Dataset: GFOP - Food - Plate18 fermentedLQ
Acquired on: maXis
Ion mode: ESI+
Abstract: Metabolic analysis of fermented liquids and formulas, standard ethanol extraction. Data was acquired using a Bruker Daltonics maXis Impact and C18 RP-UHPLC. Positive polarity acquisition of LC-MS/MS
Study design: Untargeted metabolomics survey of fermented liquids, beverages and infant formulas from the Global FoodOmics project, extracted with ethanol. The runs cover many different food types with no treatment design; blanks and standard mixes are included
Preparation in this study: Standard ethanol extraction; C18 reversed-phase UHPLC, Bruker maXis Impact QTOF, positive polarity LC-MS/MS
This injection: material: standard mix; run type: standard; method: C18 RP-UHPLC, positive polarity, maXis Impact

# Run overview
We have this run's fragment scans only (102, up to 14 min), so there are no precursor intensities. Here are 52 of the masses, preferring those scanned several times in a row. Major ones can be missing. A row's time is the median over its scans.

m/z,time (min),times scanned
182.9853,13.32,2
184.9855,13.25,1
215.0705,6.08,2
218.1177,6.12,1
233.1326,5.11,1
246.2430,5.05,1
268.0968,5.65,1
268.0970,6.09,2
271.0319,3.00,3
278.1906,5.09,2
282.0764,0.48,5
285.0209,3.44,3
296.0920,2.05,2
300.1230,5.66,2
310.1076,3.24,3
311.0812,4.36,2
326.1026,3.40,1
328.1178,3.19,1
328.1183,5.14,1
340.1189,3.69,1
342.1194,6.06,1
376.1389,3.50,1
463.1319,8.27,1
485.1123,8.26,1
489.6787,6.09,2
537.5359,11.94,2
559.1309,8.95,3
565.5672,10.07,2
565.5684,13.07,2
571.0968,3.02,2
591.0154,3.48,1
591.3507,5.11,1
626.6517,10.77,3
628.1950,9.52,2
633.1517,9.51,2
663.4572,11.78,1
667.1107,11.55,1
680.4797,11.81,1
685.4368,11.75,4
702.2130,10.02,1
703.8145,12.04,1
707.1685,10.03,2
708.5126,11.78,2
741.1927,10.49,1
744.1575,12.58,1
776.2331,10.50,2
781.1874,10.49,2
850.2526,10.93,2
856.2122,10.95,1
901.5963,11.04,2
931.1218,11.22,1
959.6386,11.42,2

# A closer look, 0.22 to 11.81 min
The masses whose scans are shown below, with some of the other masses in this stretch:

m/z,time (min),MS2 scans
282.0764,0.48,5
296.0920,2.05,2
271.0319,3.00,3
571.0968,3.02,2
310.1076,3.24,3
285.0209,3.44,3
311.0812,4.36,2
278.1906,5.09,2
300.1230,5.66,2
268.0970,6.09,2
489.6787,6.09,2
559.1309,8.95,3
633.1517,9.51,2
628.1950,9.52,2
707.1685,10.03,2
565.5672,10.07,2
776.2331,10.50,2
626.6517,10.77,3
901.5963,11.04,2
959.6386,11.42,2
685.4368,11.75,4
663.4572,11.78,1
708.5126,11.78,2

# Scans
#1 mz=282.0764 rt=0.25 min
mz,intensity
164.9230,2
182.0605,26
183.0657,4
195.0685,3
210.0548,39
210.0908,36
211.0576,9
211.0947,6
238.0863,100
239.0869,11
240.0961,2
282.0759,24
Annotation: The ion is C16H12NO4+. (p = 0.98).
Peaks: 182.0605 C12H8NO+ | 210.0548 C13H8NO2+ (C3H4O2 lost) | 210.0908 C14H12NO+ (C2O3 lost) | 238.0863 C15H12NO2+ (CO2 lost) | 282.0759 C16H12NO4+ (precursor)

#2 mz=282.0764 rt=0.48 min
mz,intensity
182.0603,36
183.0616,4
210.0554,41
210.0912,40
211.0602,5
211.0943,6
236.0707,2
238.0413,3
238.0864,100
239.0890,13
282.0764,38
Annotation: Likely formula C16H11NO4 ([M+H]+, ion C16H12NO4+). (p = 0.80).
Peaks: 182.0603 C12H8NO+ | 210.0554 C13H8NO2+ (C3H4O2 lost) | 210.0912 C14H12NO+ (C2O3 lost) | 238.0864 C15H12NO2+ (CO2 lost) | 282.0764 C16H12NO4+ (precursor)

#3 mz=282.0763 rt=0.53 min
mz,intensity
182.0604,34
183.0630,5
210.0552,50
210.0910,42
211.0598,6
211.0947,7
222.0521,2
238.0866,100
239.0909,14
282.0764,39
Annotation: Likely formula C16H11NO4 ([M+H]+, ion C16H12NO4+). (p = 0.80).
Peaks: 182.0604 C12H8NO+ | 210.0552 C13H8NO2+ (C3H4O2 lost) | 210.0910 C14H12NO+ (C2O3 lost) | 238.0866 C15H12NO2+ (CO2 lost) | 282.0764 C16H12NO4+ (precursor)

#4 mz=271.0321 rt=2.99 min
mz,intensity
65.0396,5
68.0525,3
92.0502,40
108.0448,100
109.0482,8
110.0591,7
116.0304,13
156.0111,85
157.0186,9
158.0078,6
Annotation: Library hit: sulfamethizole; C9H10N4O2S2; [M+H]+; Cc1nnc(NS(=O)(=O)c2ccc(N)cc2)s1.
Peaks: 65.0396 C5H5+ | 92.0502 C6H6N+ | 108.0448 C6H6NO+ | 110.0591 C6H8NO+ | 156.0111 C6H6NO2S+

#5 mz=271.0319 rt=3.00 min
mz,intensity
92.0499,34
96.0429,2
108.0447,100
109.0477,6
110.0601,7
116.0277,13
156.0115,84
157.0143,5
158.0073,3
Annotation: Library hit: sulfamethizole; C9H10N4O2S2; [M+H]+; Cc1nnc(NS(=O)(=O)c2ccc(N)cc2)s1.
Peaks: 92.0499 C6H6N+ | 108.0447 C6H6NO+ | 110.0601 C6H8NO+ | 116.0277 C3H6N3S+ | 156.0115 C6H6NO2S+

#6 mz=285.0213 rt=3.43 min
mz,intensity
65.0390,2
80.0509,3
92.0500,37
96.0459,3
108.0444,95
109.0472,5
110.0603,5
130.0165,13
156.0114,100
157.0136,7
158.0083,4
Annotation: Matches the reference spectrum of Sulfachloropyridazine. Formula C10H9ClN4O2S, ion [M+H]+, structure S(=O)(=O)(Nc1ccc(Cl)nn1)c1ccc(N)cc1. A positional isomer or stereoisomer could give the same spectrum.
Peaks: 65.0390 C5H5+ | 92.0500 C6H6N+ | 108.0444 C6H6NO+ | 110.0603 C6H8NO+ | 130.0165 C4H5ClN3+ | 156.0114 C6H6NO2S+

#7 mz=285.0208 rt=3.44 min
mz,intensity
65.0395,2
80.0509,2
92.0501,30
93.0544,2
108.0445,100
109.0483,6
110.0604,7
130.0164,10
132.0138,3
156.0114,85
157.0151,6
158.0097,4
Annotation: C10H9ClN4O2S, seen as [M+H]+. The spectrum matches Sulfachloropyridazine, Nc1ccc(S(=O)(=O)Nc2ccc(Cl)nn2)cc1 (MSI level 2).
Peaks: 65.0395 C5H5+ | 92.0501 C6H6N+ | 108.0445 C6H6NO+ | 110.0604 C6H8NO+ | 130.0164 C4H5ClN3+ | 156.0114 C6H6NO2S+

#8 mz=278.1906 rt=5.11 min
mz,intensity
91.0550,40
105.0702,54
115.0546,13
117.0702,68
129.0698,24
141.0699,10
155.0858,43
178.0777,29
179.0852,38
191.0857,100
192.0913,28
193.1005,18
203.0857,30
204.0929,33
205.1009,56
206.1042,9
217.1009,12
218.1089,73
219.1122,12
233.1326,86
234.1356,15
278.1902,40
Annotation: C20H23N, seen as [M+H]+. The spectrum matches Amitriptyline, CN(C)CCC=C1c2ccccc2CCc2ccccc21 (MSI level 2).
Peaks: 91.0550 C7H7+ benzyl/tropylium | 105.0702 C8H9+ | 115.0546 C9H7+ | 117.0702 C9H9+ | 129.0698 C10H9+ | 141.0699 C11H9+ | 155.0858 C12H11+ | 178.0777 C14H10+• | 179.0852 C14H11+ (C6H13N lost) | 191.0857 C15H11+ (C5H13N lost) | 193.1005 C15H13+ (C5H11N lost) | 204.0929 C16H12+• | 205.1009 C16H13+ (C4H11N lost) | 218.1089 C17H14+• | 233.1326 C18H17+ (C2H7N lost) | 278.1902 C20H24N+ (precursor)

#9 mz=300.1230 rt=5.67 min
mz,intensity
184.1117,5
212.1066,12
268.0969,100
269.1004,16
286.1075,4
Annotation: Likely formula C17H17NO4 ([M+H]+, ion C17H18NO4+). (p = 1.00).
Possible structures for C17H17NO4 [M+H]+ (probability): 0.20 COC(=O)c1cc2cc3c4c(c2oc1=O)CCCN4CCC3 (in silico) | 0.80 something else
Peaks: 184.1117 C13H14N+ | 212.1066 C14H14NO+ (C3H4O3 lost) | 268.0969 C16H14NO3+ (CH4O lost) | 286.1075 C16H16NO4+ (CH2 lost)

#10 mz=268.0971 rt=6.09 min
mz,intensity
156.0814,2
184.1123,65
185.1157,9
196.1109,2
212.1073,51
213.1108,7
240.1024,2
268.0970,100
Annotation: The ion is C16H14NO3+. (p = 0.99).
Peaks: 184.1123 C13H14N+ (C3O3 lost) | 212.1073 C14H14NO+ (C2O2 lost) | 268.0970 C16H14NO3+ (precursor)

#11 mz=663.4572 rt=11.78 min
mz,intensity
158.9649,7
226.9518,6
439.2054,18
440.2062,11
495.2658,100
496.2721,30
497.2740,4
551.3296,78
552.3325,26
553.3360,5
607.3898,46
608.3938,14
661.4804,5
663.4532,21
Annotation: Neutral formula C42H63O4P ([M+H]+); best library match Tris(2,4-di-tert-butylphenyl)phosphate, SMILES C(C)(C)(C)c1cc(C(C)(C)C)ccc1OP(=O)(Oc1ccc(C(C)(C)C)cc1C(C)(C)C)Oc1ccc(C(C)(C)C)cc1C(C)(C)C.
Peaks: 439.2054 C26H32O4P+ | 495.2658 C30H40O4P+ | 551.3296 C34H48O4P+ | 607.3898 C38H56O4P+ (C4H8 lost) | 663.4532 C42H64O4P+ (precursor)

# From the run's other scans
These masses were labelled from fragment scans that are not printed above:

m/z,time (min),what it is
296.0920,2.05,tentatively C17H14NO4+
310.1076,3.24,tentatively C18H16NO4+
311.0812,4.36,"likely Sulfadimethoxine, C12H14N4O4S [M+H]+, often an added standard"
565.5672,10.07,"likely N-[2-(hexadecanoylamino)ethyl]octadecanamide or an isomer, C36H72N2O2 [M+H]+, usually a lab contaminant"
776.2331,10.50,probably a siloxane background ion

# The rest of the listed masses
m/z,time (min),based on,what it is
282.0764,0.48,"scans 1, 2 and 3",probably C16H11NO4 [M+H]+
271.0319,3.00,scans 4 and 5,"putatively sulfamethizole, C9H10N4O2S2 [M+H]+, often an added standard"
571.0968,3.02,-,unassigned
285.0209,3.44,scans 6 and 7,"putatively Sulfachloropyridazine, C10H9ClN4O2S [M+H]+, often an added standard"
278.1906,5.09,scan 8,"putatively Amitriptyline, C20H23N [M+H]+"
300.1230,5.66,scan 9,probably C17H17NO4 [M+H]+
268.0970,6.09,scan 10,C16H14NO3+
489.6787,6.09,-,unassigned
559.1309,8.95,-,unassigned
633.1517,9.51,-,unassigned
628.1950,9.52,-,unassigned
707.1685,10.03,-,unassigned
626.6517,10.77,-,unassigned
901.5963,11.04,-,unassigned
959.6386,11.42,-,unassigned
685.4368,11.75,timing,"probably [M+Na]+ of the molecule that gives 663.4572 (putatively Tris(2,4-di-tert-butylphenyl)phosphate), usually a lab contaminant"
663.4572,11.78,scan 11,"putatively Tris(2,4-di-tert-butylphenyl)phosphate, C42H63O4P [M+H]+, usually a lab contaminant"
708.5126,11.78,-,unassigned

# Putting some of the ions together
- At 11.78 min, 2 masses probably come from one molecule, putatively Tris(2,4-di-tert-butylphenyl)phosphate (C42H63O4P), usually a lab contaminant: 663.4572 [M+H]+ and 685.4368 [M+Na]+.